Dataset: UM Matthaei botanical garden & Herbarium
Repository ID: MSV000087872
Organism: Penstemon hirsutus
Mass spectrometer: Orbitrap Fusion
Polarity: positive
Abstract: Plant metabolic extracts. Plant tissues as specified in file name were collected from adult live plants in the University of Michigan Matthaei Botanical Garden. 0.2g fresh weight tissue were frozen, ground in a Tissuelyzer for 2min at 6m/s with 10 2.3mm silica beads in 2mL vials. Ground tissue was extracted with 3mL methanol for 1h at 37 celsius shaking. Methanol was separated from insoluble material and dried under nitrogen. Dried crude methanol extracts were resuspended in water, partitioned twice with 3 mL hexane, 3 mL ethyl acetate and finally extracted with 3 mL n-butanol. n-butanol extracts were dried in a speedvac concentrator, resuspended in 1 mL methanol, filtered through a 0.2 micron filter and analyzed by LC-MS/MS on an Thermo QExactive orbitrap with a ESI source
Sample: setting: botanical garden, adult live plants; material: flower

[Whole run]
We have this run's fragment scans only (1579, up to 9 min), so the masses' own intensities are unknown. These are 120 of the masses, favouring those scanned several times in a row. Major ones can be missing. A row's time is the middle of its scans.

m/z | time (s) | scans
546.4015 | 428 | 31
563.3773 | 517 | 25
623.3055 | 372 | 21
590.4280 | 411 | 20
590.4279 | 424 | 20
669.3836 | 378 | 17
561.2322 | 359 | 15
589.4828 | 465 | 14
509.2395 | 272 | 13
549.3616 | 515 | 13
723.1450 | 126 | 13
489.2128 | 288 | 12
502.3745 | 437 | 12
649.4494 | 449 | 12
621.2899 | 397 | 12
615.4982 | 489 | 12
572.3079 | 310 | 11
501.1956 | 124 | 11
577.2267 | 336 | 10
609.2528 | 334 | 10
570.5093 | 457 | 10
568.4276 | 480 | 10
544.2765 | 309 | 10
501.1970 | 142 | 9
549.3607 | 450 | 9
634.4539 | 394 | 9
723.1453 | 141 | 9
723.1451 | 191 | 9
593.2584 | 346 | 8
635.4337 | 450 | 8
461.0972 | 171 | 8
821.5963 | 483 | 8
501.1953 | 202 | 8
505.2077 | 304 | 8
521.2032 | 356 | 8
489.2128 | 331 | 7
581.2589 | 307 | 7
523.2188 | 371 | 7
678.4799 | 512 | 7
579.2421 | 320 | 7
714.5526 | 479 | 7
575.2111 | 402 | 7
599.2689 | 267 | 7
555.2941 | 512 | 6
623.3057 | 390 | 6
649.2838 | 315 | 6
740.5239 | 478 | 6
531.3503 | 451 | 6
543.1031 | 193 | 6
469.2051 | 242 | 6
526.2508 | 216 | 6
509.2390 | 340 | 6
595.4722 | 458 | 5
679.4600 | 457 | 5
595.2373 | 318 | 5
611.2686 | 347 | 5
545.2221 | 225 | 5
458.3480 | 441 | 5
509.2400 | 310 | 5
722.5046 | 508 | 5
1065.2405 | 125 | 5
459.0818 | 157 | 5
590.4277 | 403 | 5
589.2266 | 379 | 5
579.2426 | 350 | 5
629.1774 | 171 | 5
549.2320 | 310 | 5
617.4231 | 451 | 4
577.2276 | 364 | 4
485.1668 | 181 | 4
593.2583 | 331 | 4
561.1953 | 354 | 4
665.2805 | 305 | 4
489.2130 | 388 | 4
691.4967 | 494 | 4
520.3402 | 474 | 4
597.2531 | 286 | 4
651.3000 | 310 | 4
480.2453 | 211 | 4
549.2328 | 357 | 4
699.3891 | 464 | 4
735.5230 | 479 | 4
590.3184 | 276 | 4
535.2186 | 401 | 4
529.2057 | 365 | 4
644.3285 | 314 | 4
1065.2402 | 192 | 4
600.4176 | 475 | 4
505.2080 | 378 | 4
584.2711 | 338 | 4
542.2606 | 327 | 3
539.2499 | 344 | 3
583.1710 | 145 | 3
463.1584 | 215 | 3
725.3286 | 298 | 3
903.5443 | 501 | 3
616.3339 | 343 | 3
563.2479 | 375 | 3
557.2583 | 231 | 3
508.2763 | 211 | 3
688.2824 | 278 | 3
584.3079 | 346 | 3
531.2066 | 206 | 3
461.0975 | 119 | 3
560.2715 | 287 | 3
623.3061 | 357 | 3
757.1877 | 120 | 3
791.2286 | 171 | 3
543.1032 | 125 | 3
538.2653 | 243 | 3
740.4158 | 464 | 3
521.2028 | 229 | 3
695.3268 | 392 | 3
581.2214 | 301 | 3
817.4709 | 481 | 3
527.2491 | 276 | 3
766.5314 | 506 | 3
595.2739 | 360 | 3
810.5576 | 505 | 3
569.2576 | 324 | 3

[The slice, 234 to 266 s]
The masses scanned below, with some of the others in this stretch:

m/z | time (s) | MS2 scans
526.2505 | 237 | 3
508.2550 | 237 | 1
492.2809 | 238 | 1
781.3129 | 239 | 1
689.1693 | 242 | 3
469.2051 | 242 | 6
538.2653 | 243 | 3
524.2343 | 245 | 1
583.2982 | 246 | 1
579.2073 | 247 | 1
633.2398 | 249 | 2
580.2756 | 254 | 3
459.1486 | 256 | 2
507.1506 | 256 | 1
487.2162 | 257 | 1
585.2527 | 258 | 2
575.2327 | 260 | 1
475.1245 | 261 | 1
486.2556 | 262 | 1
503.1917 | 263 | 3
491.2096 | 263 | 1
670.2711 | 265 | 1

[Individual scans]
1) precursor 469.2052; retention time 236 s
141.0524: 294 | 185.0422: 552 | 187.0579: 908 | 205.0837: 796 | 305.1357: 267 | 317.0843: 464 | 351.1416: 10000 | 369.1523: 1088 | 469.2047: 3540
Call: Likely formula C21H34O10 ([M+Na]+, ion C21H34NaO10+).
Peak formulas, by exact mass: 185.0422 C6H10NaO5+; 187.0579 C6H12NaO5+; 205.0837 C10H14NaO3+; 317.0843 C11H18NaO9+; 351.1416 C16H24NaO7+; 369.1523 C16H26NaO8+; 469.2047 precursor

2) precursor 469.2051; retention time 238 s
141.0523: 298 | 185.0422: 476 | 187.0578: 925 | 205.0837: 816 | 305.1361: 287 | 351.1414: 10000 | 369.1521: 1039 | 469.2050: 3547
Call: Likely formula C21H34O10 ([M+Na]+, ion C21H34NaO10+). Likely class: Prenol lipids.
Peak formulas, by exact mass: 185.0422 C6H10NaO5+; 187.0578 C6H12NaO5+; 205.0837 C10H14NaO3+; 351.1414 C16H24NaO7+; 369.1521 C16H26NaO8+; 469.2050 precursor

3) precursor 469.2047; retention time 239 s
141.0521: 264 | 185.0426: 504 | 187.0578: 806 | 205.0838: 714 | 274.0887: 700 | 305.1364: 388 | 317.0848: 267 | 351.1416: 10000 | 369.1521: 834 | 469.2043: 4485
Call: Likely formula C21H34O10 ([M+Na]+, ion C21H34NaO10+).
Peak formulas, by exact mass: 185.0426 C6H10NaO5+; 187.0578 C6H12NaO5+; 205.0838 C10H14NaO3+; 351.1416 C16H24NaO7+; 369.1521 C16H26NaO8+; 469.2043 precursor

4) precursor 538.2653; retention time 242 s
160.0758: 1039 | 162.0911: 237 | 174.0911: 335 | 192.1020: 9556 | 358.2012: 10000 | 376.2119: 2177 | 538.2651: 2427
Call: Tentative composition C25H41NNaO10+. This ion alone may not settle the call.
Peak formulas, by exact mass: 160.0758 C10H10NO+; 192.1020 C11H14NO2+; 358.2012 C19H29NNaO4+; 538.2651 precursor

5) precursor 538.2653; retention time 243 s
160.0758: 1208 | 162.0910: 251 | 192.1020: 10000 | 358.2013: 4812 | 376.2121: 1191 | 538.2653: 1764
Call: Mass differences fit C6H10O5 to 376.2121, C6H12O6 to 358.2013. Tentative formulas, best first: C27H40NO10+, score 0.82; C28H44NO5S2+, score 0.16. The first would be C27H36O10 as [M+NH4]+. Assuming C27H40NO10+: assigned product ions: 376.2121 C21H30NO5+, 358.2013 C21H28NO4+, 192.1020 C11H14NO2+, 160.0758 C10H10NO+. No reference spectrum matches.

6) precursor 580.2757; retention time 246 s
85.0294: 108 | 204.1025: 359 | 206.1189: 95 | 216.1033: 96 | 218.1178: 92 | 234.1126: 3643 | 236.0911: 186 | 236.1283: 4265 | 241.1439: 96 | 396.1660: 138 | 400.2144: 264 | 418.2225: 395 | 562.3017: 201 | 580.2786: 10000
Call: Tentative formulas, best first: C29H42NO11+, score 0.68. Assuming C29H42NO11+: fragments: 418.2225 C23H32NO6+, 400.2144 C23H30NO5+, 236.1283 C13H18NO3+, 236.0911 C12H14NO4+, 234.1126 C13H16NO3+, 204.1025 C12H14NO2+. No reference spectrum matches.

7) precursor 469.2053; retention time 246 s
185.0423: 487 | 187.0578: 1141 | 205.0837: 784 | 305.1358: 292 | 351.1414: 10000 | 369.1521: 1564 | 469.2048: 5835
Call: Likely formula C21H34O10 ([M+Na]+, ion C21H34NaO10+).
Peak formulas, by exact mass: 185.0423 C6H10NaO5+; 187.0578 C6H12NaO5+; 205.0837 C10H14NaO3+; 351.1414 C16H24NaO7+; 369.1521 C16H26NaO8+; 469.2048 precursor

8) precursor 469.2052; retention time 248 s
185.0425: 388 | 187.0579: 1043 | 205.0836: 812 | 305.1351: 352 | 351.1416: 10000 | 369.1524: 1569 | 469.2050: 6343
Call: Likely formula C21H34O10 ([M+Na]+, ion C21H34NaO10+).
Peak formulas, by exact mass: 187.0579 C6H12NaO5+; 205.0836 C10H14NaO3+; 351.1416 C16H24NaO7+; 369.1524 C16H26NaO8+; 469.2050 precursor

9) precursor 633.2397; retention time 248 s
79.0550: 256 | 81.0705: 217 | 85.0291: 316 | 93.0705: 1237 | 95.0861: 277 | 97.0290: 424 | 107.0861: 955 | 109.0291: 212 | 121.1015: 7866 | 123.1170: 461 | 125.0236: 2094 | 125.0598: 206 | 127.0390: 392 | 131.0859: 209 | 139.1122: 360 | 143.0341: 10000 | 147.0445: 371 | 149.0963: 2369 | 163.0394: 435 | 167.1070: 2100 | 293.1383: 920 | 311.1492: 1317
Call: The ion is C28H41O16+.
Peak formulas, by exact mass: 93.0705 C7H9+; 97.0290 C5H5O2+; 107.0861 C8H11+; 121.1015 C9H13+; 123.1170 C9H15+; 125.0236 C6H5O3+; 143.0341 C6H7O4+; 149.0963 C10H13O+; 163.0394 C9H7O3+; 167.1070 C10H15O2+; 293.1383 C16H21O5+; 311.1492 C16H23O6+

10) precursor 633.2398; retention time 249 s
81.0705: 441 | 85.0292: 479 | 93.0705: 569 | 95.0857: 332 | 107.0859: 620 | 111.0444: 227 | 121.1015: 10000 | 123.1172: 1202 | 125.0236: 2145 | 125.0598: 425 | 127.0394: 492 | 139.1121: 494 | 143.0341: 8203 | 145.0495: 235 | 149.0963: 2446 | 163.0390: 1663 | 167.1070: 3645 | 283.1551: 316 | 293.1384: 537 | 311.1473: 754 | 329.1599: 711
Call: The ion is C28H41O16+.
Peak formulas, by exact mass: 81.0705 C6H9+; 85.0292 C4H5O2+; 93.0705 C7H9+; 107.0859 C8H11+; 121.1015 C9H13+; 123.1172 C9H15+; 125.0236 C6H5O3+; 125.0598 C7H9O2+; 127.0394 C6H7O3+; 139.1121 C9H15O+; 143.0341 C6H7O4+; 149.0963 C10H13O+; 163.0390 C9H7O3+; 167.1070 C10H15O2+; 293.1384 C16H21O5+; 329.1599 C16H25O7+

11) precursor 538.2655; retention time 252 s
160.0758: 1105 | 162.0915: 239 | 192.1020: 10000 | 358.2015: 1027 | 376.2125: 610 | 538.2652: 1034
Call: Mass differences fit C6H12O6 to 358.2015. Tentative formulas, best first: C27H40NO10+, score 0.78. The first would be C27H36O10 as [M+NH4]+. Assuming C27H40NO10+: assigned ions: 376.2125 C21H30NO5+, 358.2015 C21H28NO4+, 192.1020 C11H14NO2+, 160.0758 C10H10NO+. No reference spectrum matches.

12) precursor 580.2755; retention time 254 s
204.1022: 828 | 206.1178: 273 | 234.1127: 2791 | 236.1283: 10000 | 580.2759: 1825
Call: Tentative formulas, best first: C29H42NO11+, score 0.82. The first would be C29H38O11 as [M+NH4]+. Assuming C29H42NO11+: assigned product ions: 236.1283 C13H18NO3+, 234.1127 C13H16NO3+, 204.1022 C12H14NO2+. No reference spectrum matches.

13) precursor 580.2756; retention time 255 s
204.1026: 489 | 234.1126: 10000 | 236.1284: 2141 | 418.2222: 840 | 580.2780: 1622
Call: Tentative formulas, best first: C29H42NO11+, score 0.78. Assuming C29H42NO11+: assigned product ions: 418.2222 C23H32NO6+, 236.1284 C13H18NO3+, 234.1126 C13H16NO3+, 204.1026 C12H14NO2+. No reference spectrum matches.

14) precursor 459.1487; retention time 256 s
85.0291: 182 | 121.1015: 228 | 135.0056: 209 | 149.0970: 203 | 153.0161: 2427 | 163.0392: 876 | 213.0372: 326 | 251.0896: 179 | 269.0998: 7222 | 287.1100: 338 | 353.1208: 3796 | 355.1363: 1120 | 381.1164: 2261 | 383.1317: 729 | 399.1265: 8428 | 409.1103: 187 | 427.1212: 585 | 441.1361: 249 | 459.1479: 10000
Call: Tentative composition C18H28NaO12+.
Peak formulas, by exact mass: 153.0161 C5H6NaO4+; 163.0392 C9H7O3+; 269.0998 C11H18NaO6+; 287.1100 C11H20NaO7+; 353.1208 C15H22NaO8+; 355.1363 C15H24NaO8+; 381.1164 C16H22NaO9+ (loss of C2H6O3); 383.1317 C16H24NaO9+ (loss of C2H4O3); 399.1265 C16H24NaO10+ (loss of C2H4O2); 427.1212 C17H24NaO11+ (loss of CH4O); 459.1479 precursor

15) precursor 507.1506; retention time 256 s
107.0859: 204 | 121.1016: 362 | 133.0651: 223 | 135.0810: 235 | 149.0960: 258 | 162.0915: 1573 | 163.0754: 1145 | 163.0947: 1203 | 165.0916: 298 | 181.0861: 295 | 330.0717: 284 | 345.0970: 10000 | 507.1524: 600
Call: Tentative composition C24H27O12+.
Chance of each structure for C24H26O12 [M+H]+: 0.12 COc1cc2oc(-c3ccc(OC4OC(CO)C(O)C(O)C4O)cc3)c(OC)c(=O)c2c(O)c1OC; 0.06 Lethedoside c, COc1cc(OC2OC(CO)C(O)C(O)C2O)c2c(=O)cc(-c3cc(O)c(OC)c(OC)c3)oc2c1; 0.04 COc1cc(O)c2c(=O)cc(-c3cc(OC)c(OC4OC(CO)C(O)C(O)C4O)c(OC)c3)oc2c1; 0.78 not listed
Peak formulas, by exact mass: 163.0754 C10H11O2+; 345.0970 C18H17O7+; 507.1524 precursor

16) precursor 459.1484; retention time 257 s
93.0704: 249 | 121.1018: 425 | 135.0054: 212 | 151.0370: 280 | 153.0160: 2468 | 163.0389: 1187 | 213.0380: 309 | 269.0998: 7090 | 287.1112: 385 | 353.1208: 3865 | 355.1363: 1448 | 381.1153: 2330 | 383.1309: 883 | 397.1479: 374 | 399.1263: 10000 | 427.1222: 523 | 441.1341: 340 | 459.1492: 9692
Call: Tentative composition C18H28NaO12+.
Peak formulas, by exact mass: 121.1018 C9H13+; 153.0160 C5H6NaO4+; 163.0389 C9H7O3+; 269.0998 C11H18NaO6+; 353.1208 C15H22NaO8+; 355.1363 C15H24NaO8+; 381.1153 C16H22NaO9+ (loss of C2H6O3); 383.1309 C16H24NaO9+ (loss of C2H4O3); 399.1263 C16H24NaO10+ (loss of C2H4O2); 427.1222 C17H24NaO11+ (loss of CH4O); 459.1492 precursor

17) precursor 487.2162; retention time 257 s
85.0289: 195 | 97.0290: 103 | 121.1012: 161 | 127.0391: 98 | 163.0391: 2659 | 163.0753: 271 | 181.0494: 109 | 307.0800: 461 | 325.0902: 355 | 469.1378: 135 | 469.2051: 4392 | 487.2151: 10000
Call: Mass differences fit H2O to 469.2051. Tentative formulas, best first: C22H32N4NaO7+, score 0.26. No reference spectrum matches.

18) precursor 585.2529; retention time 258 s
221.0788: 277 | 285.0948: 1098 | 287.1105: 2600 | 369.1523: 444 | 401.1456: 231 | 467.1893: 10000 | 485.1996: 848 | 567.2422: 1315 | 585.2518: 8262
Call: Likely formula C26H42O13 ([M+Na]+, ion C26H42NaO13+).
Peak formulas, by exact mass: 285.0948 C11H18NaO7+; 287.1105 C11H20NaO7+; 369.1523 C16H26NaO8+; 467.1893 C21H32NaO10+; 485.1996 C21H34NaO11+; 567.2422 C26H40NaO12+ (loss of H2O); 585.2518 precursor

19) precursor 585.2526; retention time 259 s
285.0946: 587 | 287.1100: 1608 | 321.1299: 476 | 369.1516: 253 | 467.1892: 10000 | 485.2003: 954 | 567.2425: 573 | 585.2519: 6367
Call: Likely formula C26H42O13 ([M+Na]+, ion C26H42NaO13+).
Peak formulas, by exact mass: 285.0946 C11H18NaO7+; 287.1100 C11H20NaO7+; 321.1299 C15H22NaO6+; 467.1892 C21H32NaO10+; 567.2425 C26H40NaO12+ (loss of H2O); 585.2519 precursor

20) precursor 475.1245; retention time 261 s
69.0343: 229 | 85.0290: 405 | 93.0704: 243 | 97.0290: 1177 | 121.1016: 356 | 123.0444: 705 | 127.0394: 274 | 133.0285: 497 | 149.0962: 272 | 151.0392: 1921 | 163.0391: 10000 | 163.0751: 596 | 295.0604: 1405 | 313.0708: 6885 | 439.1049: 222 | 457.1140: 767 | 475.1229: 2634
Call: Tentative composition C23H23O11+.
Peak formulas, by exact mass: 85.0290 C4H5O2+; 97.0290 C5H5O2+; 123.0444 C7H7O2+; 133.0285 C8H5O2+; 151.0392 C8H7O3+; 163.0391 C9H7O3+; 163.0751 C10H11O2+; 295.0604 C17H11O5+; 313.0708 C17H13O6+; 457.1140 C23H21O10+ (loss of H2O); 475.1229 precursor

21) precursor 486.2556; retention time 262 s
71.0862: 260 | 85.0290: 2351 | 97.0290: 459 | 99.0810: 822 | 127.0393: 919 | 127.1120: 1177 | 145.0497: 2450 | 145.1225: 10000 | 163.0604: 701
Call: Likely formula C20H36O12 ([M+NH4]+, ion C20H40NO12+). Likely class: Fatty Acyls.
Peak formulas, by exact mass: 85.0290 C4H5O2+; 97.0290 C5H5O2+; 99.0810 C6H11O+; 127.0393 C6H7O3+; 127.1120 C8H15O+; 145.0497 C6H9O4+; 145.1225 C8H17O2+; 163.0604 C6H11O5+

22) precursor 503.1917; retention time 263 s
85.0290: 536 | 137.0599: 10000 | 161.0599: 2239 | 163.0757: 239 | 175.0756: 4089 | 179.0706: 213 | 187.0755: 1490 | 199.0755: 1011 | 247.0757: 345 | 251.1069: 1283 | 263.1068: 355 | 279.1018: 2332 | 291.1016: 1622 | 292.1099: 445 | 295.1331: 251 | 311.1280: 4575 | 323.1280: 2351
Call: The ion is C26H31O10+.
Peak formulas, by exact mass: 85.0290 C4H5O2+; 137.0599 C8H9O2+; 161.0599 C10H9O2+; 175.0756 C11H11O2+; 187.0755 C12H11O2+; 199.0755 C13H11O2+; 251.1069 C17H15O2+; 279.1018 C18H15O3+; 291.1016 C19H15O3+; 311.1280 C19H19O4+; 323.1280 C20H19O4+

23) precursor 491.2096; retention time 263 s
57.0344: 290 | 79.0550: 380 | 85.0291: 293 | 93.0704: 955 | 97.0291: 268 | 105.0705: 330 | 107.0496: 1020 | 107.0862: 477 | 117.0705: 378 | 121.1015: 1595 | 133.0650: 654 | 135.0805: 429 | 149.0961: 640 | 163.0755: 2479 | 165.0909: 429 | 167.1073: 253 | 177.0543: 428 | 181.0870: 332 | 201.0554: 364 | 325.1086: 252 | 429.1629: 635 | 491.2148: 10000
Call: Elutes with scan 21, and together they fit one molecule, C20H36O12, as [M+NH4]+ there and [M+Na]+ here. From this scan alone: Tentative composition C22H35O12+. A better scan would help confirm this.
Peak formulas, by exact mass: 57.0344 C3H5O+; 79.0550 C6H7+; 85.0291 C4H5O2+; 93.0704 C7H9+; 97.0291 C5H5O2+; 105.0705 C8H9+; 107.0496 C7H7O+; 107.0862 C8H11+; 117.0705 C9H9+; 121.1015 C9H13+; 133.0650 C9H9O+; 135.0805 C9H11O+; 149.0961 C10H13O+; 163.0755 C10H11O2+; 165.0909 C10H13O2+; 167.1073 C10H15O2+; 177.0543 C10H9O3+; 181.0870 C10H13O3+; 201.0554 C12H9O3+; 491.2148 precursor

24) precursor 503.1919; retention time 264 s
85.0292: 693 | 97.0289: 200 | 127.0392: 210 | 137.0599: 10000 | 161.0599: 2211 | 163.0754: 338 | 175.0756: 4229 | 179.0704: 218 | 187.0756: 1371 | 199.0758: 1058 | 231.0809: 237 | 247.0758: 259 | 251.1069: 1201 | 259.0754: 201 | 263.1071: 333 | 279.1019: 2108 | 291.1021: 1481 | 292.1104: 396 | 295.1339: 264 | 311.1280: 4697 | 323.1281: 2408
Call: The ion is C26H31O10+.
Peak formulas, by exact mass: 85.0292 C4H5O2+; 137.0599 C8H9O2+; 161.0599 C10H9O2+; 175.0756 C11H11O2+; 187.0756 C12H11O2+; 199.0758 C13H11O2+; 251.1069 C17H15O2+; 279.1019 C18H15O3+; 291.1021 C19H15O3+; 311.1280 C19H19O4+; 323.1281 C20H19O4+

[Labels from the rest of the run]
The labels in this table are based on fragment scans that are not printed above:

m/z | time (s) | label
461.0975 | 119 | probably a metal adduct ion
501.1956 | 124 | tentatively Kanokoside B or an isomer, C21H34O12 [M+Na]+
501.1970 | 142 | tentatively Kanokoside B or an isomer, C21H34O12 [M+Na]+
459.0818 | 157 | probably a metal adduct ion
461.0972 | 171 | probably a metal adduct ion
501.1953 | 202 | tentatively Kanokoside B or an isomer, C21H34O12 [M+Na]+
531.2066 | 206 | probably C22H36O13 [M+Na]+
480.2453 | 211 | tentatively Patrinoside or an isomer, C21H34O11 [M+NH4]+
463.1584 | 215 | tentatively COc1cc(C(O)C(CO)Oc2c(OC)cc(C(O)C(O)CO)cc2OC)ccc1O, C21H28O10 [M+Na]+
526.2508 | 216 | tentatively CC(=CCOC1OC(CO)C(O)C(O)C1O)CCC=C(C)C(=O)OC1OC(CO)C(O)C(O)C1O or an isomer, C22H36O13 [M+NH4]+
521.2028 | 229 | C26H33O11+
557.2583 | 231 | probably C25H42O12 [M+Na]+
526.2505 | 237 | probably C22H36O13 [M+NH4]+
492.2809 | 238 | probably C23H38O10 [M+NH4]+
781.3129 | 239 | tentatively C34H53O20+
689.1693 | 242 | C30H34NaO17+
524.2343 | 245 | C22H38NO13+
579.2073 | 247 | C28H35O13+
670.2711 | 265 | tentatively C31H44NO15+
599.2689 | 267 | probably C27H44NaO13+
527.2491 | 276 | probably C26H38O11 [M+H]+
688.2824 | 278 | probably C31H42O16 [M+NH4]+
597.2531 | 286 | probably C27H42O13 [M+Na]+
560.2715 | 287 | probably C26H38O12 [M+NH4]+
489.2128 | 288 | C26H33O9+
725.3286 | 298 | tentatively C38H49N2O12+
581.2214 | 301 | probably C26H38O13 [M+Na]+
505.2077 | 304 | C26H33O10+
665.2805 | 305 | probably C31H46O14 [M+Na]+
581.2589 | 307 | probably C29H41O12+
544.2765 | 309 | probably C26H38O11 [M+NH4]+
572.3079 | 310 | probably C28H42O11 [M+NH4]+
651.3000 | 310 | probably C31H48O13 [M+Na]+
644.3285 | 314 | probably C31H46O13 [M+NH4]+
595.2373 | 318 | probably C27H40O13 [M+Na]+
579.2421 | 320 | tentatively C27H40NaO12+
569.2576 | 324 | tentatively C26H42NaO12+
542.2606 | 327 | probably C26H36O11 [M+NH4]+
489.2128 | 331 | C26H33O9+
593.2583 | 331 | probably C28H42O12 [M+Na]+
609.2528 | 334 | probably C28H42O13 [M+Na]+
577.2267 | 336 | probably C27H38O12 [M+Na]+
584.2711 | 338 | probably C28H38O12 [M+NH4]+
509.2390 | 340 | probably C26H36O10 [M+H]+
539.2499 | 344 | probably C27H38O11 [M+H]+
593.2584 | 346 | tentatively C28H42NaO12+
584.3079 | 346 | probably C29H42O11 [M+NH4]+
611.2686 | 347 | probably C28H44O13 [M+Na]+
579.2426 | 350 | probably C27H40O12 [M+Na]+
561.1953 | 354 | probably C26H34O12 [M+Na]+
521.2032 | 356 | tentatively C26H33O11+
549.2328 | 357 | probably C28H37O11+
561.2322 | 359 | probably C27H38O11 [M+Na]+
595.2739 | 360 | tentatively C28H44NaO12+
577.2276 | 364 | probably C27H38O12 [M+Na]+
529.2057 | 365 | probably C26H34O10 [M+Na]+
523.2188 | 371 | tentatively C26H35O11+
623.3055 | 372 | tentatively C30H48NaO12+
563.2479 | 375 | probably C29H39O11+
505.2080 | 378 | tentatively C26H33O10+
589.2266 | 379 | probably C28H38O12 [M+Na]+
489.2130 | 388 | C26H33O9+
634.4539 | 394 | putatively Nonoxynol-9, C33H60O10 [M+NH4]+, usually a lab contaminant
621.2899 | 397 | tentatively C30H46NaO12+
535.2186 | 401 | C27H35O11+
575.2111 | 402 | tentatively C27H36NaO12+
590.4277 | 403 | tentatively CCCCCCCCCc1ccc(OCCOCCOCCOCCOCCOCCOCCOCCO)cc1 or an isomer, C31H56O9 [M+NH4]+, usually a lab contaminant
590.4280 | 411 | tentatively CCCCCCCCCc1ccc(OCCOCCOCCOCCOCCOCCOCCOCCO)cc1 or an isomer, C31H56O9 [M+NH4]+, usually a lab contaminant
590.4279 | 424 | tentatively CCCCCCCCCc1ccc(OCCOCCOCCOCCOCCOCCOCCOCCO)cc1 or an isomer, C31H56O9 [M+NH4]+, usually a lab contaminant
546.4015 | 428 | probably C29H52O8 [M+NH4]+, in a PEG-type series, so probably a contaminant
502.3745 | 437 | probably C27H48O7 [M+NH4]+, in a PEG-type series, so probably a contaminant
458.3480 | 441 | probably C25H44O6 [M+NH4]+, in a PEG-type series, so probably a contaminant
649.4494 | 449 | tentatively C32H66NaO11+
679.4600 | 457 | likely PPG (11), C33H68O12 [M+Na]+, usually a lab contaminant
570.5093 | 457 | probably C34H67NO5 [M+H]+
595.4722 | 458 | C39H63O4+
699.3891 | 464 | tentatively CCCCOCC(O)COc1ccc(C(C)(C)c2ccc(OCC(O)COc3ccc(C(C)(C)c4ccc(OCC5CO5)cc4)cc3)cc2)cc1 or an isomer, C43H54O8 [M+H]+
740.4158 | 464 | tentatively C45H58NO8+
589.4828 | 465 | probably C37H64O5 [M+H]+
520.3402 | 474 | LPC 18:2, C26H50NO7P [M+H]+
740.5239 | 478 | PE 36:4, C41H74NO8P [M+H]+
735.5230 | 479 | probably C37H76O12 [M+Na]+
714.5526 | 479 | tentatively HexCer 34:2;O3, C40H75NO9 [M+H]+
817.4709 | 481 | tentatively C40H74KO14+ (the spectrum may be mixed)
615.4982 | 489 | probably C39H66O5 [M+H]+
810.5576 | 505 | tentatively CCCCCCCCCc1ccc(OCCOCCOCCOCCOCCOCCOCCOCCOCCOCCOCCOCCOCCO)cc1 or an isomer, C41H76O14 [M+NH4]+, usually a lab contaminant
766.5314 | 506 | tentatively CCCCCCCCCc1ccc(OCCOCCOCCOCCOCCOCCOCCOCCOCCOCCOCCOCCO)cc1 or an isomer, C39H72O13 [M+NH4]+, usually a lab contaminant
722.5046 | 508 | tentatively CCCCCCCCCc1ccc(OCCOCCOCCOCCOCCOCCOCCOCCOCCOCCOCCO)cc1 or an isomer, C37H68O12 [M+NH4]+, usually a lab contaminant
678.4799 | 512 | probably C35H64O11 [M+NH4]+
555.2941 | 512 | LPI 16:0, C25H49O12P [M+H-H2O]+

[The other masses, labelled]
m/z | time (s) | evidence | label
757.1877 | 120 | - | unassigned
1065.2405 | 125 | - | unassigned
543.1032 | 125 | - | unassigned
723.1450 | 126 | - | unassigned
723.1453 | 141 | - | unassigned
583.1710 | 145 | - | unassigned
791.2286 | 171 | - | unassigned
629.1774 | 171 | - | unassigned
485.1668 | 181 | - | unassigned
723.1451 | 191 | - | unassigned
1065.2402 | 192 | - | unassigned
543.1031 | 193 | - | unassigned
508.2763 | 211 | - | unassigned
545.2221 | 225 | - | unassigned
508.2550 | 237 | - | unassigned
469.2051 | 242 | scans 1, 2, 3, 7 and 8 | probably C21H34O10 [M+Na]+
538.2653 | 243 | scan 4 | tentatively C25H41NNaO10+
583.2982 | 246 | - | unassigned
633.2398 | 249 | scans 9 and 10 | C28H41O16+
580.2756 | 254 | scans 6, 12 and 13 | unassigned
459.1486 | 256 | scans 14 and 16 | tentatively C18H28NaO12+
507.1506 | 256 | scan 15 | tentatively C24H27O12+
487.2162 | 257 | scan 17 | unassigned
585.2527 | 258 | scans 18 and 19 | probably C26H42O13 [M+Na]+
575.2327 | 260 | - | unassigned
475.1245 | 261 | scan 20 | tentatively C23H23O11+
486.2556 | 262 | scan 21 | probably C20H36O12 [M+NH4]+
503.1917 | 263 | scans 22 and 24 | C26H31O10+
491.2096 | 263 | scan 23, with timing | tentatively C22H35O12+, though it may just be [M+Na]+ of the molecule that gives 486.2556 (C20H36O12)
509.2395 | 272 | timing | probably [M+H-H2O]+ of the molecule that gives 527.2491 (C26H38O11)
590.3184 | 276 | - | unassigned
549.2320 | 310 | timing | probably [M+Na]+ of the molecule that gives 544.2765 (C26H38O11)
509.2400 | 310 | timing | probably [M+H-H2O]+ of the molecule that gives 544.2765 (C26H38O11)
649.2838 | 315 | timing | probably [M+Na]+ of the molecule that gives 644.3285 (C31H46O13)
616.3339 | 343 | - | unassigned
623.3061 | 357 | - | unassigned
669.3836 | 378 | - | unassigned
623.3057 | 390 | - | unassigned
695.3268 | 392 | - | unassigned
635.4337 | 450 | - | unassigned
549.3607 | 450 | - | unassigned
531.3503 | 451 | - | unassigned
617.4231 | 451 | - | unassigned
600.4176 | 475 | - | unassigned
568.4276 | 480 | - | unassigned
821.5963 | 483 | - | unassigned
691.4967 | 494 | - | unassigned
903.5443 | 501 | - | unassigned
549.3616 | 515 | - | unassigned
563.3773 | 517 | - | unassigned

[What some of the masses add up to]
- At 276 s, 2 masses probably come from one molecule, C26H38O11: 527.2491 [M+H]+ and 509.2395 [M+H-H2O]+.
- At 309 s, 3 masses probably come from one molecule, C26H38O11: 544.2765 [M+NH4]+, 549.2320 [M+Na]+ and 509.2400 [M+H-H2O]+.
- At 314 s, 2 masses probably come from one molecule, C31H46O13: 644.3285 [M+NH4]+ and 649.2838 [M+Na]+.